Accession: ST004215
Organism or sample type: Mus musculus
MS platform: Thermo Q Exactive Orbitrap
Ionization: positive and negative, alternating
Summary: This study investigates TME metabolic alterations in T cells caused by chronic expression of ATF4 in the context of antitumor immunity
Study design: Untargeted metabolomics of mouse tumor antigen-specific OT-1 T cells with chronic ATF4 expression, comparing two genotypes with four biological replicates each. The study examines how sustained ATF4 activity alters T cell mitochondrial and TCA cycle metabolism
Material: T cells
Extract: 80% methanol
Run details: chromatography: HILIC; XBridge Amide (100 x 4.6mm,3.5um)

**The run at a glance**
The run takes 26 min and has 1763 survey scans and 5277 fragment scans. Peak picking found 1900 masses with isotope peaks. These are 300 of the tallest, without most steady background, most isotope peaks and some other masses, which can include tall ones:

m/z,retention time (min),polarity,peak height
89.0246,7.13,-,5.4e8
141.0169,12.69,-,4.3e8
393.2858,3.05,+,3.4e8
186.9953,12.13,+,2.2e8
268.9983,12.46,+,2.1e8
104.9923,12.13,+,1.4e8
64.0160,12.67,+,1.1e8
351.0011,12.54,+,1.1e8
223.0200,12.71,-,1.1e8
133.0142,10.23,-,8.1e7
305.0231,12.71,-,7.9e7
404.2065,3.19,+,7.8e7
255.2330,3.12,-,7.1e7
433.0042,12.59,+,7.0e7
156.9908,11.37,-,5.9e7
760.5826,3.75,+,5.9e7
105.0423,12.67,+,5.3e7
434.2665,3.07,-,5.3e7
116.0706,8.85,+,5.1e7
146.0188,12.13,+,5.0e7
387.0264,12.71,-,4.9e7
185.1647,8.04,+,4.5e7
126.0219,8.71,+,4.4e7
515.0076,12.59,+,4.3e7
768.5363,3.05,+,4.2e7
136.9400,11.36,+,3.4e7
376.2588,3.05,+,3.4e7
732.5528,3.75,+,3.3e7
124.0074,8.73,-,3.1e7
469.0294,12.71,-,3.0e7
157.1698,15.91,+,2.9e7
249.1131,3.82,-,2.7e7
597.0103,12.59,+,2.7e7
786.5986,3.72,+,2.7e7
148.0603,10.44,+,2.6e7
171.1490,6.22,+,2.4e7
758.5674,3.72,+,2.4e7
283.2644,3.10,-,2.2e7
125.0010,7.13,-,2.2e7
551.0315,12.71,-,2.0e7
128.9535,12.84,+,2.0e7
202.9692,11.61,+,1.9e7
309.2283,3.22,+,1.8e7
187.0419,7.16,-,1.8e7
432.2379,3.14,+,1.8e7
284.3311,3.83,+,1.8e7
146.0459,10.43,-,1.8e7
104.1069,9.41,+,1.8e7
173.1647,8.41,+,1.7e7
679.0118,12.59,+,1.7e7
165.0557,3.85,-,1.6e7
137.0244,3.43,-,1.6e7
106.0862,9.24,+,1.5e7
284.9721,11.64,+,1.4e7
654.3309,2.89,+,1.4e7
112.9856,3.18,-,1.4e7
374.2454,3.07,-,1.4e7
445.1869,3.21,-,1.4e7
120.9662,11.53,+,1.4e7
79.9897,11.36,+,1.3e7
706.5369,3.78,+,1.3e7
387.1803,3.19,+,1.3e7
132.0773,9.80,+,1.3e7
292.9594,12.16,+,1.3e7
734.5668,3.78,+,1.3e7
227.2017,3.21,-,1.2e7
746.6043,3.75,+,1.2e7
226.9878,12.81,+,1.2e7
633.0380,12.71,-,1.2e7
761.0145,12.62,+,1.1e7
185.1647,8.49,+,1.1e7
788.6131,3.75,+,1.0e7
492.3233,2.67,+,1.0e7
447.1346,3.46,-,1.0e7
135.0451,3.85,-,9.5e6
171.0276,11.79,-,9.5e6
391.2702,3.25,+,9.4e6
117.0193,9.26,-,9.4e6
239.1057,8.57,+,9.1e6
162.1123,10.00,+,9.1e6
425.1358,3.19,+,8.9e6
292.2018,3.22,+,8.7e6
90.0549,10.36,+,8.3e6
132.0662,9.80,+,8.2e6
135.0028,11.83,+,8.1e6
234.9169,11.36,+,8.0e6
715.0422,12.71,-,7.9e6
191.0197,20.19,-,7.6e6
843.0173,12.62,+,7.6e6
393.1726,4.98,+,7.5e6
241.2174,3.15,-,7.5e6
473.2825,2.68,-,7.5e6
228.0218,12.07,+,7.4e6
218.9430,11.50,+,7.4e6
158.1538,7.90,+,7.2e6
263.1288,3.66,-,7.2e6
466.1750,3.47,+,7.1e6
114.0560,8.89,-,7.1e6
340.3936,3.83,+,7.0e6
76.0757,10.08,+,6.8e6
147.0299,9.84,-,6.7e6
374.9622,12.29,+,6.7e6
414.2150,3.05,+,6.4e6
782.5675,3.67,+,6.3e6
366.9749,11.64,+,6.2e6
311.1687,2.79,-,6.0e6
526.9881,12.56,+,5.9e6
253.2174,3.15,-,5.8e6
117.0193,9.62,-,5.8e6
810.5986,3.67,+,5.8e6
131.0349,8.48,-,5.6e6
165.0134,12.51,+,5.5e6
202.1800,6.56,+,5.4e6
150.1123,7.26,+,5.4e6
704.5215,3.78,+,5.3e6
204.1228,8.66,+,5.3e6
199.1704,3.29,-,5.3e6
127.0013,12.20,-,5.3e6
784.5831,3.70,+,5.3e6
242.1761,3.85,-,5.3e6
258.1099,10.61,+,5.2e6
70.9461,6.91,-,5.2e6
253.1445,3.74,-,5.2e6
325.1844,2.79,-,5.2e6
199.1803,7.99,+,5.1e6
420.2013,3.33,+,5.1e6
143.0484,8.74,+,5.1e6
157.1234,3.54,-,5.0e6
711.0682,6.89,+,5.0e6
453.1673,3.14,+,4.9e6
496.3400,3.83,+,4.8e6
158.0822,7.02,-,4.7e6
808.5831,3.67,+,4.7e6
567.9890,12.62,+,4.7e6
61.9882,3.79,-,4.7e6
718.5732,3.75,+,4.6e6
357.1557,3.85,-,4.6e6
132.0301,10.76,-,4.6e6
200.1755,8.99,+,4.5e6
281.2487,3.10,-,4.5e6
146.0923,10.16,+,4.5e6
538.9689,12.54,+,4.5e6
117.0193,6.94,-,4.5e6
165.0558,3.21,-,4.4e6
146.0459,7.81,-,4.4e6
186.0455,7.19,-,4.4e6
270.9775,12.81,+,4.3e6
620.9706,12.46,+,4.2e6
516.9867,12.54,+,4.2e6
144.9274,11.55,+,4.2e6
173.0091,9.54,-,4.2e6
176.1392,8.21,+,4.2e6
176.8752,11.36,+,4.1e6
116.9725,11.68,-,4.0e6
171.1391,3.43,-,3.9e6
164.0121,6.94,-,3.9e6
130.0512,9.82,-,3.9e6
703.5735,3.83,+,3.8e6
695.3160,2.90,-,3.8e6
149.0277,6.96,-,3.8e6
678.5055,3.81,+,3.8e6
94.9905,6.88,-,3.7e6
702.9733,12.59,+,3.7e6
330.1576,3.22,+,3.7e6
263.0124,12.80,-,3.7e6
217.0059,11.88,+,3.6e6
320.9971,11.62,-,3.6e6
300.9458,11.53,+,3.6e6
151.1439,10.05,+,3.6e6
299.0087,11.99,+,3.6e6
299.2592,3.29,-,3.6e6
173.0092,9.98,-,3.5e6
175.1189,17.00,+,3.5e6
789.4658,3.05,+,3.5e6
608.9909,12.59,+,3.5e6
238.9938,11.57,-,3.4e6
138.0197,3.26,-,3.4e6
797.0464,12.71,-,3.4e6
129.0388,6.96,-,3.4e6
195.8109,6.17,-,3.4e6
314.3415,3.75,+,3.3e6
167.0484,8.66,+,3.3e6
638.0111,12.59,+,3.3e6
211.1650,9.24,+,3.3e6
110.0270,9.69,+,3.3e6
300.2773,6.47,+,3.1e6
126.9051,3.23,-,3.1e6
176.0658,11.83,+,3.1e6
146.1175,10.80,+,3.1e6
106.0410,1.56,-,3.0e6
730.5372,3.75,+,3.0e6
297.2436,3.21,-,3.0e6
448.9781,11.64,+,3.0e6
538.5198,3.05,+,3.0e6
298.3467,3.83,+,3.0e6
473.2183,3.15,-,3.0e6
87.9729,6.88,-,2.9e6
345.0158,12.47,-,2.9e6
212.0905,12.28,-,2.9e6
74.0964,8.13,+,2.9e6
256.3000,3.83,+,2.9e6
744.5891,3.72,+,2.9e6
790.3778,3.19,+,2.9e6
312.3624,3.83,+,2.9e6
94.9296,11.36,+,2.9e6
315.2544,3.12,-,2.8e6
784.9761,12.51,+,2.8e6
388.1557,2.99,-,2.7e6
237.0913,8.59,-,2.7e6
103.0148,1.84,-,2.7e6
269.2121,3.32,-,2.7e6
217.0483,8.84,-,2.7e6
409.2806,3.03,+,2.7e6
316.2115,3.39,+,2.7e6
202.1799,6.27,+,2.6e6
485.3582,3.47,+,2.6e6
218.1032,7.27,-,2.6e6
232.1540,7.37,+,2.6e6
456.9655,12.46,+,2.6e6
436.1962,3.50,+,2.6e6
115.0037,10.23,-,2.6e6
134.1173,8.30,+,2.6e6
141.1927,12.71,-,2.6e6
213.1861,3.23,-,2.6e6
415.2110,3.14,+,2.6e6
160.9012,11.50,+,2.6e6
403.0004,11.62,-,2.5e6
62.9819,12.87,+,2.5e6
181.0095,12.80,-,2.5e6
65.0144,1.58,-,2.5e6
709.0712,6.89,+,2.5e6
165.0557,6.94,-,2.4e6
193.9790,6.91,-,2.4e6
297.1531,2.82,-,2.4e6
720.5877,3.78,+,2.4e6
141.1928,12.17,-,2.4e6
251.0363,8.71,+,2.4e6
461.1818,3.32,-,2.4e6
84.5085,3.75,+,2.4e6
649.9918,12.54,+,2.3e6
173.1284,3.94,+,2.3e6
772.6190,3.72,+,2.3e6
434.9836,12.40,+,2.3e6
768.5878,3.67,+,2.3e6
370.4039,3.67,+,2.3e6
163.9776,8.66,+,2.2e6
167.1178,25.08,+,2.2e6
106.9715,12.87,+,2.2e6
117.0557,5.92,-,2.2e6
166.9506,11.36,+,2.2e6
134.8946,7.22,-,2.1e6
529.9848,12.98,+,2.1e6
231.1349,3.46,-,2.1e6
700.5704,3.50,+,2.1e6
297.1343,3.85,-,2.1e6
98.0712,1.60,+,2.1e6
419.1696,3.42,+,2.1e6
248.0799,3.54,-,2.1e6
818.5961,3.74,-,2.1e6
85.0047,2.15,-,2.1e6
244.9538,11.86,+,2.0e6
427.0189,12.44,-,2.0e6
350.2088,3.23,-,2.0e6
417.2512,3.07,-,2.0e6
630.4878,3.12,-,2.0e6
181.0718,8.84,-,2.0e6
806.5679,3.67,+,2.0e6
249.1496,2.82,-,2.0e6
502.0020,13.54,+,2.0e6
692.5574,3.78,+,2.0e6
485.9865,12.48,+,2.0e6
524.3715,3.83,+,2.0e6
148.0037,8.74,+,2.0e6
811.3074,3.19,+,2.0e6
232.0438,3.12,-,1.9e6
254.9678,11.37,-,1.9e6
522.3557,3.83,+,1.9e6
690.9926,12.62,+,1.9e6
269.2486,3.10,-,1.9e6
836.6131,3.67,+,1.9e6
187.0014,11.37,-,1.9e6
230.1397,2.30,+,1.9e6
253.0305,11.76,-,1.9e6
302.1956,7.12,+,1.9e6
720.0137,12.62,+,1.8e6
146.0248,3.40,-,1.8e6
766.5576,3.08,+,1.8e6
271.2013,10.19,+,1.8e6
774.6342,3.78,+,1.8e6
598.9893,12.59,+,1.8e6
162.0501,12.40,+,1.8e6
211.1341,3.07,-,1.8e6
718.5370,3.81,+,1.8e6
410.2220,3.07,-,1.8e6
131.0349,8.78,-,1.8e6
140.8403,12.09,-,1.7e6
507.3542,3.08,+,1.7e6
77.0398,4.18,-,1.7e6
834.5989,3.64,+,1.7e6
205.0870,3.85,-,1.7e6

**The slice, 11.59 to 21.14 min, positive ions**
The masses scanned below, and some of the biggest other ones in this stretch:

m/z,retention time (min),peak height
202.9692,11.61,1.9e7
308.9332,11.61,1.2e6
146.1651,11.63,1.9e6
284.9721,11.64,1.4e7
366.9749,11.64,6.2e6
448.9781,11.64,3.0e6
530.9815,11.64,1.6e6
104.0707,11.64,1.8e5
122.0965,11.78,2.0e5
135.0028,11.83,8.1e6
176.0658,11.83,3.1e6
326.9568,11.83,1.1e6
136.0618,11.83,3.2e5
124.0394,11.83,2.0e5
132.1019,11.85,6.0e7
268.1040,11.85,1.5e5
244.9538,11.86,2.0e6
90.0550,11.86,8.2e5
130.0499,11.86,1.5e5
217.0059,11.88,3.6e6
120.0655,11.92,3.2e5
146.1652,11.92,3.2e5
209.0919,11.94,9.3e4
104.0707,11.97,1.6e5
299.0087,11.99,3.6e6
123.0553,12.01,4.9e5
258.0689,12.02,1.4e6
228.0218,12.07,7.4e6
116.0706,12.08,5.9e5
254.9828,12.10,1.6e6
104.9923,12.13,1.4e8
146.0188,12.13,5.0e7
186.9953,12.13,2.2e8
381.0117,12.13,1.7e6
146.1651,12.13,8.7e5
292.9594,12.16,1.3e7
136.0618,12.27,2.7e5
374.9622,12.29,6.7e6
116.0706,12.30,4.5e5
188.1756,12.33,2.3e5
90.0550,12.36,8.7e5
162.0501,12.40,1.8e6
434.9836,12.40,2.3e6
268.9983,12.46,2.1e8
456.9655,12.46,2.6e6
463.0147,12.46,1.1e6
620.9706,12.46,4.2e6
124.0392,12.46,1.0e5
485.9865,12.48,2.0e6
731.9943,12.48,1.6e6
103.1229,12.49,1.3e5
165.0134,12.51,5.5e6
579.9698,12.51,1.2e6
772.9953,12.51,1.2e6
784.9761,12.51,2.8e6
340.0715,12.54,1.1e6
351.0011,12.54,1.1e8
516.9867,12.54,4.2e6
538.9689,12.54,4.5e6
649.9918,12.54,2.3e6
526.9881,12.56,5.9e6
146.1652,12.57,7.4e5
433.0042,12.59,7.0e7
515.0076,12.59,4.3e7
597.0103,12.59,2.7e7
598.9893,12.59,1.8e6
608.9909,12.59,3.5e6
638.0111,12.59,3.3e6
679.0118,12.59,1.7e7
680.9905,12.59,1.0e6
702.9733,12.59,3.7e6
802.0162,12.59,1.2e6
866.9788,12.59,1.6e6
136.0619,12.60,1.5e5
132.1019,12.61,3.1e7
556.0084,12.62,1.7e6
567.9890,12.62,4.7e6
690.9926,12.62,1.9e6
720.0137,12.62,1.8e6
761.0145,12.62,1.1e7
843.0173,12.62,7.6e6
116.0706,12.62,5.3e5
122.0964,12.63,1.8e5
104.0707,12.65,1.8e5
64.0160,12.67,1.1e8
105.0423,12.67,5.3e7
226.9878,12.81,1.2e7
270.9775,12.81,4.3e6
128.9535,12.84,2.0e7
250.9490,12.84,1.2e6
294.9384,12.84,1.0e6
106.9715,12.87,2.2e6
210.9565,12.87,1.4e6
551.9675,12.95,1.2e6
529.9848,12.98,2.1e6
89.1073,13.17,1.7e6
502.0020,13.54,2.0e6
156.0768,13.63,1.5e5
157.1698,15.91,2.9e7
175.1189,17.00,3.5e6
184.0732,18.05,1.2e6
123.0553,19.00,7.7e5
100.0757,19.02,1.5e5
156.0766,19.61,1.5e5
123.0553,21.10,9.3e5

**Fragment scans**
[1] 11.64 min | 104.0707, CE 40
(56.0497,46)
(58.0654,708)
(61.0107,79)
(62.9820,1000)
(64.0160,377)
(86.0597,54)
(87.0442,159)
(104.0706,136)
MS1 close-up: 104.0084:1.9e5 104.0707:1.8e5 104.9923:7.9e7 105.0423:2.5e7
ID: Ion C4H10NO2+, likely [M+H]+ of C4H9NO2; structure open. Some main peaks are unassigned, so the spectrum may be mixed. The spectrum may be mixed.

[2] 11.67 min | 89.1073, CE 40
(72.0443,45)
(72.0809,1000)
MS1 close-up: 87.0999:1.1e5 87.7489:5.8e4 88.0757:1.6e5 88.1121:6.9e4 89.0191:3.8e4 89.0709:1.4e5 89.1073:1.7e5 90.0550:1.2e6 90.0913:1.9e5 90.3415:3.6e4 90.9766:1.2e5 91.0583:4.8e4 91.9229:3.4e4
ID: Ion C4H13N2+, likely [M+H]+ of C4H12N2; structure open. Likely class: Organonitrogen compounds. The spectrum may be mixed.
Ranked candidates for C4H12N2 [M+H]+:
0.36 Putrescine, NCCCCN
0.04 1,1-Dimethylethylenediamine, CN(C)CCN
0.60 not listed
Fragment ions:
72.0809: C4H10N+ (NH3 lost)

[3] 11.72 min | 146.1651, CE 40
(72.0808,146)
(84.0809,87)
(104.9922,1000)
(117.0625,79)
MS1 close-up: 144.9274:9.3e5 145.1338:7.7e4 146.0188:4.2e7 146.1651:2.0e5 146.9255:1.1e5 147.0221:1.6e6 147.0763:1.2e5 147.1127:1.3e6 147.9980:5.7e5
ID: The ion is C7H20N3+. A better scan would help confirm this. Some main peaks are unassigned, so the spectrum may be mixed. The spectrum may be mixed.

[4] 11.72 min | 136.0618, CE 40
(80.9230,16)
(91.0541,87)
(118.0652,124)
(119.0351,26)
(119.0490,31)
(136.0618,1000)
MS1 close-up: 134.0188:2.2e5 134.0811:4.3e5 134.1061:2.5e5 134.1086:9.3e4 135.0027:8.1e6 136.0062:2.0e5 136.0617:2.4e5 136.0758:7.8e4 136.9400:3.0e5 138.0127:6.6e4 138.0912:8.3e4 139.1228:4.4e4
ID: The ion is C5H6N5+. May be an in-source fragment. The spectrum may be mixed.

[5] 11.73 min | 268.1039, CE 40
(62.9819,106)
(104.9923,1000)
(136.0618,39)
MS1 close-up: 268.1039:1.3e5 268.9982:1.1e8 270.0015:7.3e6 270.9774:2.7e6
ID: [M+H]+ of C10H13N5O4; probably Adenosine, Nc1ncnc2c1ncn2C1OC(CO)C(O)C1O or a near isomer.
Ranked candidates for C10H13N5O4 [M+H]+:
0.36 Adenosine, Nc1ncnc2c1ncn2C1OC(CO)C(O)C1O
0.64 not listed

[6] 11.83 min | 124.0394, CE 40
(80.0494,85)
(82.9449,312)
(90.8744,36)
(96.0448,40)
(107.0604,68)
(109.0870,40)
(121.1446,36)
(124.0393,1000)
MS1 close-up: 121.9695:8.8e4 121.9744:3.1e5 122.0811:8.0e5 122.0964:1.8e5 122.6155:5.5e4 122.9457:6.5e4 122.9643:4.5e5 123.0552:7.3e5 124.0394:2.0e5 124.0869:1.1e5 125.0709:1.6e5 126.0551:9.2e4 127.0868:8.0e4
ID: The ion is C6H6NO2+.

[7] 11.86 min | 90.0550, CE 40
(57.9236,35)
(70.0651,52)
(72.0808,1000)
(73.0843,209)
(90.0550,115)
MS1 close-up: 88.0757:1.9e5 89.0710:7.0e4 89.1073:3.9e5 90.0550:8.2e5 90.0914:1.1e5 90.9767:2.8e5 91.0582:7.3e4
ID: The ion is C3H8NO2+. Some main peaks are unassigned, so the spectrum may be mixed.

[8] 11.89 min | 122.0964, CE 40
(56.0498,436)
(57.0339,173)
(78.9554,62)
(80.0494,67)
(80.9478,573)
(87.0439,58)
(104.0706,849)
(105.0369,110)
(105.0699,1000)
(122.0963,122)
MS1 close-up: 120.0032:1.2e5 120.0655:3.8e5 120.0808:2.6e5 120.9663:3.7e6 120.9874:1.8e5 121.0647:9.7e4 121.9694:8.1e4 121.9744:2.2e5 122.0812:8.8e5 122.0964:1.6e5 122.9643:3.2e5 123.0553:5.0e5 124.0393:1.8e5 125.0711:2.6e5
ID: Ion C8H12N+, likely [M+H]+ of C8H11N; structure open. The spectrum may be mixed.

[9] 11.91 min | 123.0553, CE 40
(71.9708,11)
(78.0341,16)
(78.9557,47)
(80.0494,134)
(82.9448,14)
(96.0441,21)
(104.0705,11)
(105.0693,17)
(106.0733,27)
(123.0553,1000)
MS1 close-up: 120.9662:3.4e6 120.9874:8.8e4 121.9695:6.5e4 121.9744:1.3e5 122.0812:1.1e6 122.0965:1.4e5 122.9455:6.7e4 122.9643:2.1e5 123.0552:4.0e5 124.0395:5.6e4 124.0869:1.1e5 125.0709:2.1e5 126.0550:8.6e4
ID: Tentatively Nicotinamide, NC(=O)c1cccnc1 (C6H6N2O, [M+H]+). A better scan would help confirm this.
Ranked candidates for C6H6N2O [M+H]+:
0.57 Nicotinamide, NC(=O)c1cccnc1
0.12 Isonicotinamide, NC(=O)c1ccncc1
0.06 4H-pyrrolo[1,2-e][1,2,5]oxadiazine, C1=NOc2cccn2C1
0.25 not listed
Fragment ions:
78.0341: C5H4N+ (CH3NO lost)
80.0494: C5H6N+ (HNCO lost)
96.0441: C5H6NO+ (HCN lost)
123.0553: C6H7N2O+ precursor

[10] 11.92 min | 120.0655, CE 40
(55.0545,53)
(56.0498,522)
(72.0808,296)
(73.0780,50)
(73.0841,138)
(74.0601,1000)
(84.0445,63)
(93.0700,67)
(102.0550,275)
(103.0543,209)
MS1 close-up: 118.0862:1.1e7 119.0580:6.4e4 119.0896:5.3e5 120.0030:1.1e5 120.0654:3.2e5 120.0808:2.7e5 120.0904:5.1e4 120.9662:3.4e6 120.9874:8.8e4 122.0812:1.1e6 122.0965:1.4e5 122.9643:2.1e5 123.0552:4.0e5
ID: Ion C4H10NO3+, likely [M+H]+ of C4H9NO3; structure open. Likely class: Carboxylic acids and derivatives.
Ranked candidates for C4H9NO3 [M+H]+:
0.36 threonine, CC(O)C(N)C(=O)O
0.06 3-amino-3-hydroxy-2-methylpropanoic acid, CC(C(=O)O)C(N)O
0.04 N-Methylserine, CNC(CO)C(=O)O
0.03 Homoserine, NC(CCO)C(=O)O
0.51 not listed
Fragment ions:
56.0498: C3H6N+ (CH2O2 + H2O lost)
74.0601: C3H8NO+ (CH2O2 lost)
84.0445: C4H6NO+ (2 H2O lost)
102.0550: C4H8NO2+ (H2O lost)

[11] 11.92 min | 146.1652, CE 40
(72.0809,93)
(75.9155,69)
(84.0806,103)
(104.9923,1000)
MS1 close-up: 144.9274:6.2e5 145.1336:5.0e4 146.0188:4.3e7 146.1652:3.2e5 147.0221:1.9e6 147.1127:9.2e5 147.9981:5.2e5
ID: Ion formula probably C7H20N3+. Some main peaks are unassigned, so the spectrum may be mixed. The spectrum may be mixed.

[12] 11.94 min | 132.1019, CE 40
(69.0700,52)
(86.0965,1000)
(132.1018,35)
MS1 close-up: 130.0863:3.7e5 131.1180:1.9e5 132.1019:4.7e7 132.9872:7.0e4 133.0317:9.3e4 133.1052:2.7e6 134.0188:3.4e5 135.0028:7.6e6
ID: Ion C6H14NO2+, likely [M+H]+ of C6H13NO2; structure open. Likely class: Carboxylic acids and derivatives.
Fragment ions:
69.0700: C5H9+ (CH5NO2 lost)
86.0965: C5H12N+ (CH2O2 lost)
132.1018: C6H14NO2+ precursor

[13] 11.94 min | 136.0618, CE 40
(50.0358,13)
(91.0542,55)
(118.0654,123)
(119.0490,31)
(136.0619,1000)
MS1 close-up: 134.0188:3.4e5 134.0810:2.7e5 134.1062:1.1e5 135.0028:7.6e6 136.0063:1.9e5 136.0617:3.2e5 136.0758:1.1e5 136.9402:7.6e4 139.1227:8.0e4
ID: Ion formula probably C5H6N5+. May be an in-source fragment.

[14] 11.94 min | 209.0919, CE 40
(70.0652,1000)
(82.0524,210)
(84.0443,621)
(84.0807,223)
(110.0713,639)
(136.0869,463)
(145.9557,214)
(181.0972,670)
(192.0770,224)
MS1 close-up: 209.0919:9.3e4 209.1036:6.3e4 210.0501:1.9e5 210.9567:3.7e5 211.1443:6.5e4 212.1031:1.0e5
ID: Ion formula probably C10H13N2O3+.
Ranked candidates for C10H14N2O4 [M+H-H2O]+:
0.06 Cyclo(Pro-Glu), O=C(O)CCC1NC(=O)C2CCCN2C1=O
0.05 PyroGlu-Pro, O=C1CCC(C(=O)N2CCCC2C(=O)O)N1
0.89 not listed
Fragment ions:
70.0652: C4H8N+
84.0443: C4H6NO+
84.0807: C5H10N+
181.0972: C9H13N2O2+ (CO lost)

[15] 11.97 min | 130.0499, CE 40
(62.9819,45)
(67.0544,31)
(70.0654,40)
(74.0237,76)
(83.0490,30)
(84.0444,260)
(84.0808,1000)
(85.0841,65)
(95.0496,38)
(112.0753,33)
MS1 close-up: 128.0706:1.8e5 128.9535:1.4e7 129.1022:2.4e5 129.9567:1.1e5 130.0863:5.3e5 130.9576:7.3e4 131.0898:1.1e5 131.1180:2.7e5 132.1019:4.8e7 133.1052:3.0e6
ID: The ion is C5H8NO3+. Some main peaks are unassigned, so the spectrum may be mixed.

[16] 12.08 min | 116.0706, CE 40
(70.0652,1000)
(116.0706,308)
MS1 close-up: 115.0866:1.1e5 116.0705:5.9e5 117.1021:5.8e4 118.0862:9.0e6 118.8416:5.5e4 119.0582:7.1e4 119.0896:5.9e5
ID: [M+H]+ of C5H9NO2; probably Proline, O=C(O)C1CCCN1 or a near isomer. Likely class: Carboxylic acids and derivatives.
Ranked candidates for C5H9NO2 [M+H]+:
0.46 Proline, O=C(O)C1CCCN1
0.54 not listed
Fragment ions:
70.0652: C4H8N+ (CH2O2 lost)
116.0706: C5H10NO2+ precursor

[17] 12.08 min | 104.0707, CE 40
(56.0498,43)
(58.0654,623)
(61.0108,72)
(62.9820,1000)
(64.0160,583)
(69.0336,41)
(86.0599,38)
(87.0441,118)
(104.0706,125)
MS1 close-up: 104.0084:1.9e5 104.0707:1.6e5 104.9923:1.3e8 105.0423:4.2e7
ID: Ion C4H10NO2+, likely [M+H]+ of C4H9NO2; structure open. Some main peaks are unassigned, so the spectrum may be mixed. The spectrum may be mixed.

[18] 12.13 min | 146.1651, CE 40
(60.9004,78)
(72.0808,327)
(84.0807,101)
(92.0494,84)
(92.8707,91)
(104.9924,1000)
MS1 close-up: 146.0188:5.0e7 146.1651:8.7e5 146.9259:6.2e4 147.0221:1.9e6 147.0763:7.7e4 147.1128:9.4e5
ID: Ion formula probably C7H20N3+. Some main peaks are unassigned, so the spectrum may be mixed. The spectrum may be mixed.

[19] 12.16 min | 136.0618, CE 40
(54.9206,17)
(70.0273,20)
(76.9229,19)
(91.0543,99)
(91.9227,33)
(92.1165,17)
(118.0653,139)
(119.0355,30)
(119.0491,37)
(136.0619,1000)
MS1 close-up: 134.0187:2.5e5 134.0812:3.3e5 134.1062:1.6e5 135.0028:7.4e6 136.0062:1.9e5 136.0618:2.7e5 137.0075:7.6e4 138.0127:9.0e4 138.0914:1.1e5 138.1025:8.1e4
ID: The ion is C5H6N5+.

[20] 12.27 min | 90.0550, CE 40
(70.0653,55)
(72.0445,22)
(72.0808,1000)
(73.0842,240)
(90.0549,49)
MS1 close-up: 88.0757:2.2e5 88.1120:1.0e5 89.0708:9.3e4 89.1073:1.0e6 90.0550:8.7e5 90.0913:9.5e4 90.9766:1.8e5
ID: The ion is C3H8NO2+. Some main peaks are unassigned, so the spectrum may be mixed.

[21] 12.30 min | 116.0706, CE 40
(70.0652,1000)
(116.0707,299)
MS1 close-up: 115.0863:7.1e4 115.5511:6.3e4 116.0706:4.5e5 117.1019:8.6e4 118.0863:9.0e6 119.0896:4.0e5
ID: [M+H]+ of C5H9NO2; probably Proline, O=C(O)C1CCCN1 or a near isomer. Likely class: Carboxylic acids and derivatives.
Ranked candidates for C5H9NO2 [M+H]+:
0.46 Proline, O=C(O)C1CCCN1
0.54 not listed
Fragment ions:
70.0652: C4H8N+ (CH2O2 lost)
116.0707: C5H10NO2+ precursor

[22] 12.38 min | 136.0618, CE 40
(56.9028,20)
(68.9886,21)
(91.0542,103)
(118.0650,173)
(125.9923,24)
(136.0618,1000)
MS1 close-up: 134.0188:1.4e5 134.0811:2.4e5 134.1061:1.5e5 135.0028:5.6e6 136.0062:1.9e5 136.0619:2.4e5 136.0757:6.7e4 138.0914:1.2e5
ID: Ion formula probably C5H6N5+. A better scan would help confirm this. The spectrum may be mixed.

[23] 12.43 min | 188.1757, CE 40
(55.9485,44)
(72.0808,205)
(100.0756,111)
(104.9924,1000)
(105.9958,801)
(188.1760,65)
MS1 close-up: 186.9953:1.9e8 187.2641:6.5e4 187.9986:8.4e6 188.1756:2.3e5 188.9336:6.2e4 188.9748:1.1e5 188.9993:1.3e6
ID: Ion formula probably C9H22N3O+. Some main peaks are unassigned, so the spectrum may be mixed. The spectrum may be mixed.

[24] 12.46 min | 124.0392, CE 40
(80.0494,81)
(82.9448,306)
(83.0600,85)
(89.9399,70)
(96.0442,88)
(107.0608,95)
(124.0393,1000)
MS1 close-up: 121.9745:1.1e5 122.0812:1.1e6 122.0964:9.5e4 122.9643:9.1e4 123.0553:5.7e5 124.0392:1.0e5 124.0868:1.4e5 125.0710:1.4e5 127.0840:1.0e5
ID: The ion is C6H6NO2+. The spectrum may be mixed.

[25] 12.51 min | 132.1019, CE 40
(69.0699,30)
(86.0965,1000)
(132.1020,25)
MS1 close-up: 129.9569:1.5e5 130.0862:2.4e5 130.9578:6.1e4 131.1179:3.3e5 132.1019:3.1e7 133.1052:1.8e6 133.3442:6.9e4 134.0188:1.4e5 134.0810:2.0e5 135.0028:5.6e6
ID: Ion C6H14NO2+, likely [M+H]+ of C6H13NO2; structure open.
Ranked candidates for C6H13NO2 [M+H]+:
0.36 Leucine, CC(C)CC(N)C(=O)O
0.09 Isoleucine, CCC(C)C(N)C(=O)O
0.03 3-aminopentan-3-yl formate, CCC(N)(CC)OC=O
0.52 not listed
Fragment ions:
86.0965: C5H12N+ (CH2O2 lost)
132.1020: C6H14NO2+ precursor

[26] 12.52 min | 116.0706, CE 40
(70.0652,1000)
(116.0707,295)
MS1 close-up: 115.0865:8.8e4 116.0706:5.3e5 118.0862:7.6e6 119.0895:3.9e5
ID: [M+H]+ of C5H9NO2, probably Proline, O=C(O)C1CCCN1. Likely class: Carboxylic acids and derivatives. A better scan would help confirm this.
Ranked candidates for C5H9NO2 [M+H]+:
0.82 Proline, O=C(O)C1CCCN1
0.18 not listed
Fragment ions:
70.0652: C4H8N+ pyrrolinium (proline/pyrrolidine immonium)
116.0707: C5H10NO2+ precursor

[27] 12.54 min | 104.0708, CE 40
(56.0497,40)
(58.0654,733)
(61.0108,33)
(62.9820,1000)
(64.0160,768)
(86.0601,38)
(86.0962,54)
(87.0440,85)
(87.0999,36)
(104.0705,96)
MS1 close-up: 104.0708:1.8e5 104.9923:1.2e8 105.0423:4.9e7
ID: Ion C4H10NO2+, likely [M+H]+ of C4H9NO2; structure open. Some main peaks are unassigned, so the spectrum may be mixed.

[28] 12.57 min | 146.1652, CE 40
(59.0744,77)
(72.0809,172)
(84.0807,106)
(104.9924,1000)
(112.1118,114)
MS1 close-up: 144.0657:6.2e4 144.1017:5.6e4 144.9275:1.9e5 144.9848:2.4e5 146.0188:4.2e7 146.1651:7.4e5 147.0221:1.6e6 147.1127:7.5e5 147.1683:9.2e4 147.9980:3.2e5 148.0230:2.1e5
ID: Ion C7H20N3+, likely [M+H]+ of C7H19N3; structure open. Some main peaks are unassigned, so the spectrum may be mixed. The spectrum may be mixed.

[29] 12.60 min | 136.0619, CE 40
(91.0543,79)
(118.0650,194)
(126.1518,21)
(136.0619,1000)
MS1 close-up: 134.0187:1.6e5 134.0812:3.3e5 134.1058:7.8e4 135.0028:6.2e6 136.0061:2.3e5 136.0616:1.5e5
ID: The ion is C5H6N5+. A better scan would help confirm this. The spectrum may be mixed.

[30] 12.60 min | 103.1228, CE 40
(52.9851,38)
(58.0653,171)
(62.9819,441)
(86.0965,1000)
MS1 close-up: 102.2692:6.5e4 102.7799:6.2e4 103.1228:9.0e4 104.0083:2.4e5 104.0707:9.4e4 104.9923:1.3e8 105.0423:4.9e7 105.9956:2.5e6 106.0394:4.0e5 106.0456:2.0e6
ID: [M+H]+ of C5H14N2, probably Cadaverine, NCCCCCN. Likely class: Organonitrogen compounds.
Ranked candidates for C5H14N2 [M+H]+:
0.72 Cadaverine, NCCCCCN
0.28 not listed
Fragment ions:
58.0653: C3H8N+ (C2H7N lost)
86.0965: C5H12N+ (NH3 lost)

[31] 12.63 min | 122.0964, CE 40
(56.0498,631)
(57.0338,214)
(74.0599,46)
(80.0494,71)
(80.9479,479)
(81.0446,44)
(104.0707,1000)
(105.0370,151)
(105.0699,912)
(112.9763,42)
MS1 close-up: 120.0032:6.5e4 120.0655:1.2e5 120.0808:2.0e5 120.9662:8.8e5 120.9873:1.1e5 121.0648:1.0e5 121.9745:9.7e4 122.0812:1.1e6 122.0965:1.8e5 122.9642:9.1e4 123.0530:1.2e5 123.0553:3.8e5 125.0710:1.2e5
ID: Ion C8H12N+, likely [M+H]+ of C8H11N; structure open. The spectrum may be mixed.

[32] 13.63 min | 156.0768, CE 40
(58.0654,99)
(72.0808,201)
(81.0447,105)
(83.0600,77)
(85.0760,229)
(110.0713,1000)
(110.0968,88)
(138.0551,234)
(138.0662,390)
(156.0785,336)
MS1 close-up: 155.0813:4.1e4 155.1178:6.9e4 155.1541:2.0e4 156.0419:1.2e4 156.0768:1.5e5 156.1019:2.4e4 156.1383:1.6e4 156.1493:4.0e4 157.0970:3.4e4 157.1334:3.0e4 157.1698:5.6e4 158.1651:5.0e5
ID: histidine, NC(Cc1c[nH]cn1)C(=O)O or a close isomer (C6H9N3O2, [M+H]+).
Ranked candidates for C6H9N3O2 [M+H]+:
0.43 histidine, NC(Cc1c[nH]cn1)C(=O)O
0.57 not listed
Fragment ions:
58.0654: C3H8N+ (C3H2N2O2 lost)
72.0808: C4H10N+ (C2N2O2 lost)
81.0447: C4H5N2+ (C2H5NO2 lost)
83.0600: C4H7N2+ (C2H3NO2 lost)
85.0760: C4H9N2+ (C2HNO2 lost)
110.0713: C5H8N3+ (CH2O2 lost)
138.0662: C6H8N3O+ (H2O lost)
156.0785: C6H10N3O2+ precursor

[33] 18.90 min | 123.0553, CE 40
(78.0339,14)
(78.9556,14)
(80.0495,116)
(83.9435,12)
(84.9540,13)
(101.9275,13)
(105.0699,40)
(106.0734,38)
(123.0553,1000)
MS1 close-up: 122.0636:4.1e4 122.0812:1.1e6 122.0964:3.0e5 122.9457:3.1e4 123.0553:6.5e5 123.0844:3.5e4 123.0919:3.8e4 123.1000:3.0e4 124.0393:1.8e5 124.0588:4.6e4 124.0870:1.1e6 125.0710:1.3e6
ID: Ion formula probably C6H7N2O+. The call may need more than this one scan.

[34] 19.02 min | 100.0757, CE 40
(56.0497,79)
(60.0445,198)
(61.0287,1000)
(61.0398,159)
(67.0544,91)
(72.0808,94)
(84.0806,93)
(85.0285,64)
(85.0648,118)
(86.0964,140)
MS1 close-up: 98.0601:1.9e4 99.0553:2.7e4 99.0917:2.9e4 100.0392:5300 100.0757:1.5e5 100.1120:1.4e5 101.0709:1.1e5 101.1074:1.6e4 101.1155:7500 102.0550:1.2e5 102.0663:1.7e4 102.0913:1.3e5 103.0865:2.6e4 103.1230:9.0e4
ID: The ion is C5H10NO+. May be an in-source fragment. Some main peaks are unassigned, so the spectrum may be mixed.

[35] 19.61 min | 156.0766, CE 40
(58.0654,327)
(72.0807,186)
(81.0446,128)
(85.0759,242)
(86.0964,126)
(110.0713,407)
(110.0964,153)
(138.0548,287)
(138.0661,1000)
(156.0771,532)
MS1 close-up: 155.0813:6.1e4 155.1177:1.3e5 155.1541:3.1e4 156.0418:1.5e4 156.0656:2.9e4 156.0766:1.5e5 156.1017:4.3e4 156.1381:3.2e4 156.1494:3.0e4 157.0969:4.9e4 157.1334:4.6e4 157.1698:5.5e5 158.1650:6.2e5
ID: Ion C6H10N3O2+, likely [M+H]+ of C6H9N3O2; structure open. The spectrum may be mixed.
Fragment ions:
58.0654: C3H8N+ (C3H2N2O2 lost)
72.0807: C4H10N+ (C2N2O2 lost)
81.0446: C4H5N2+ (C2H5NO2 lost)
85.0759: C4H9N2+ (C2HNO2 lost)
110.0713: C5H8N3+ (CH2O2 lost)
138.0661: C6H8N3O+ (H2O lost)
156.0771: C6H10N3O2+ precursor

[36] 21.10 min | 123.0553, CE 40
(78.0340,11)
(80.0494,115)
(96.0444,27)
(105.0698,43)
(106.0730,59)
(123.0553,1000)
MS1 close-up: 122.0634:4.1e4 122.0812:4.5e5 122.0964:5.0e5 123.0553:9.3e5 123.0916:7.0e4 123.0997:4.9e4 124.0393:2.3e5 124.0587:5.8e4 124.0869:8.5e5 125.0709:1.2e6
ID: Ion C6H7N2O+, likely [M+H]+ of C6H6N2O; structure open.
Ranked candidates for C6H6N2O [M+H]+:
0.48 Nicotinamide, NC(=O)c1cccnc1
0.15 Isonicotinamide, NC(=O)c1ccncc1
0.03 4H-pyrrolo[1,2-e][1,2,5]oxadiazine, C1=NOc2cccn2C1
0.34 not listed
Fragment ions:
78.0340: C5H4N+ (CH3NO lost)
80.0494: C5H6N+ (HNCO lost)
96.0444: C5H6NO+ (HCN lost)
123.0553: C6H7N2O+ precursor

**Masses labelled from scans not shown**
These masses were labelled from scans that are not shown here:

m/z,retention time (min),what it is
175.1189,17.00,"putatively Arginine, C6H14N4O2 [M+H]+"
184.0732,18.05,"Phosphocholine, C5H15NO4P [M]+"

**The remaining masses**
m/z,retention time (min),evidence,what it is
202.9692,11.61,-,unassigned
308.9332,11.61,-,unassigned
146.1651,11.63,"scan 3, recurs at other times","probably C7H20N3+ (the spectrum may be mixed) (perhaps background, or a peak's tail)"
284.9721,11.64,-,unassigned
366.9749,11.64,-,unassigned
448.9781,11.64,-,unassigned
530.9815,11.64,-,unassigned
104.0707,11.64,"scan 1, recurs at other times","probably C4H9NO2 [M+H]+ (the spectrum may be mixed) (perhaps background, or a peak's tail)"
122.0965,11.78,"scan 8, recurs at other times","probably C8H11N [M+H]+ (the spectrum may be mixed) (perhaps background, or a peak's tail)"
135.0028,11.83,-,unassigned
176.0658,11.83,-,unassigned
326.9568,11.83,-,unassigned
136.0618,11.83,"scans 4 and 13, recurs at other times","probably C5H6N5+ (the spectrum may be mixed) (perhaps background, or a peak's tail)"
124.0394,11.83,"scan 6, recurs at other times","probably C6H6NO2+ (perhaps background, or a peak's tail)"
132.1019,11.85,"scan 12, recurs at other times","probably C6H13NO2 [M+H]+ (perhaps background, or a peak's tail)"
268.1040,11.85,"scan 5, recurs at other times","likely Adenosine or an isomer, C10H13N5O4 [M+H]+ (perhaps background, or a peak's tail)"
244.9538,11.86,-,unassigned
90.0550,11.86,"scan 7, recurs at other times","probably C3H8NO2+ (the spectrum may be mixed) (perhaps background, or a peak's tail)"
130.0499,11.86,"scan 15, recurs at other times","probably C5H8NO3+ (the spectrum may be mixed) (perhaps background, or a peak's tail)"
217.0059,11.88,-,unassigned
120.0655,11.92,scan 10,probably C4H9NO3 [M+H]+
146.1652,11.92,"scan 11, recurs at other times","tentatively C7H20N3+ (the spectrum may be mixed) (perhaps background, or a peak's tail)"
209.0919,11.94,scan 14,tentatively C10H13N2O3+
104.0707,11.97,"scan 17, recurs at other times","probably C4H9NO2 [M+H]+ (the spectrum may be mixed) (perhaps background, or a peak's tail)"
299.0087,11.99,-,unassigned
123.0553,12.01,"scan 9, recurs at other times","tentatively Nicotinamide, C6H6N2O [M+H]+ (perhaps background, or a peak's tail)"
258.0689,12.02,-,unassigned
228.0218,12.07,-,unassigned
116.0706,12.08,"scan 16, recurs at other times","likely Proline or an isomer, C5H9NO2 [M+H]+ (perhaps background, or a peak's tail)"
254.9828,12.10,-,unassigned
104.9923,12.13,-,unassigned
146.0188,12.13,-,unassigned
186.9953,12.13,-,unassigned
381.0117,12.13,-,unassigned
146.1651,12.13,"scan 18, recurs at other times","tentatively C7H20N3+ (the spectrum may be mixed) (perhaps background, or a peak's tail)"
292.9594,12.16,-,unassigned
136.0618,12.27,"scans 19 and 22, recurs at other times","probably C5H6N5+ (perhaps background, or a peak's tail)"
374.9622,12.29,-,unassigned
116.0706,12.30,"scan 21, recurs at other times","likely Proline or an isomer, C5H9NO2 [M+H]+ (perhaps background, or a peak's tail)"
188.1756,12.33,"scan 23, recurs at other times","tentatively C9H22N3O+ (the spectrum may be mixed) (perhaps background, or a peak's tail)"
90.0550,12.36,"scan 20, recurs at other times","probably C3H8NO2+ (the spectrum may be mixed) (perhaps background, or a peak's tail)"
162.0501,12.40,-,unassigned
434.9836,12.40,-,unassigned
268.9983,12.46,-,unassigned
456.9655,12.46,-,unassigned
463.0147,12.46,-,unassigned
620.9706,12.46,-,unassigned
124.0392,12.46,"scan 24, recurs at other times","probably C6H6NO2+ (the spectrum may be mixed) (perhaps background, or a peak's tail)"
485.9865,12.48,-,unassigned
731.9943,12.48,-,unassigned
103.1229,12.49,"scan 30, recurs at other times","likely Cadaverine, C5H14N2 [M+H]+ (perhaps background, or a peak's tail)"
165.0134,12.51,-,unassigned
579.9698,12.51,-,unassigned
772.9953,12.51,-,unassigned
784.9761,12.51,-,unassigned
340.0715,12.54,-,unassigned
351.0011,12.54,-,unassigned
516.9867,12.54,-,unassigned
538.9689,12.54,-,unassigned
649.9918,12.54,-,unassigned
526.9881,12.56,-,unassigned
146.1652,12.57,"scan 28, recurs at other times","probably C7H19N3 [M+H]+ (the spectrum may be mixed) (perhaps background, or a peak's tail)"
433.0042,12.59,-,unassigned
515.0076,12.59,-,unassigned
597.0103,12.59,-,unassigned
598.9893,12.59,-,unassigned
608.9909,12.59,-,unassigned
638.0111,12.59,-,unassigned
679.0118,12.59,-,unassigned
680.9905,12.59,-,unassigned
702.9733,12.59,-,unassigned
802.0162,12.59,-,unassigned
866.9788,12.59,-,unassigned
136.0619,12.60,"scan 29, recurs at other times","probably C5H6N5+ (the spectrum may be mixed) (perhaps background, or a peak's tail)"
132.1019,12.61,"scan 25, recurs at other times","probably C6H13NO2 [M+H]+ (perhaps background, or a peak's tail)"
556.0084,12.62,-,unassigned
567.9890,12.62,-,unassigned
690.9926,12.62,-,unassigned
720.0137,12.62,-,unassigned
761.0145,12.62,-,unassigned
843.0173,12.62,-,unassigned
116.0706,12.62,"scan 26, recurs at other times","likely Proline, C5H9NO2 [M+H]+ (perhaps background, or a peak's tail)"
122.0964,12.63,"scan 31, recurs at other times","probably C8H11N [M+H]+ (the spectrum may be mixed) (perhaps background, or a peak's tail)"
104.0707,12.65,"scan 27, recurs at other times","probably C4H9NO2 [M+H]+ (the spectrum may be mixed) (perhaps background, or a peak's tail)"
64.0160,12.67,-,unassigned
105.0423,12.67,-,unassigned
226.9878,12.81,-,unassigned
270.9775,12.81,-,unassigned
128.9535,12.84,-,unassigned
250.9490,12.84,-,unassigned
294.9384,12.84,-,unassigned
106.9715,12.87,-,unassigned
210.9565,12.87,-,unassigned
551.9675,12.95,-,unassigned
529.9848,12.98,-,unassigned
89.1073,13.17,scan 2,probably C4H12N2 [M+H]+ (the spectrum may be mixed)
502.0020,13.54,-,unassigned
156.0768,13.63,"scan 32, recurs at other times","histidine or an isomer, C6H9N3O2 [M+H]+ (perhaps background, or a peak's tail)"
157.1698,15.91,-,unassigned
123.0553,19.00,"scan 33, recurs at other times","tentatively C6H7N2O+ (perhaps background, or a peak's tail)"
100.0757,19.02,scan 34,probably C5H10NO+ (the spectrum may be mixed)
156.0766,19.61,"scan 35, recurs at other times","probably C6H9N3O2 [M+H]+ (the spectrum may be mixed) (perhaps background, or a peak's tail)"
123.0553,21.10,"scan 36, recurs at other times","probably C6H6N2O [M+H]+ (perhaps background, or a peak's tail)"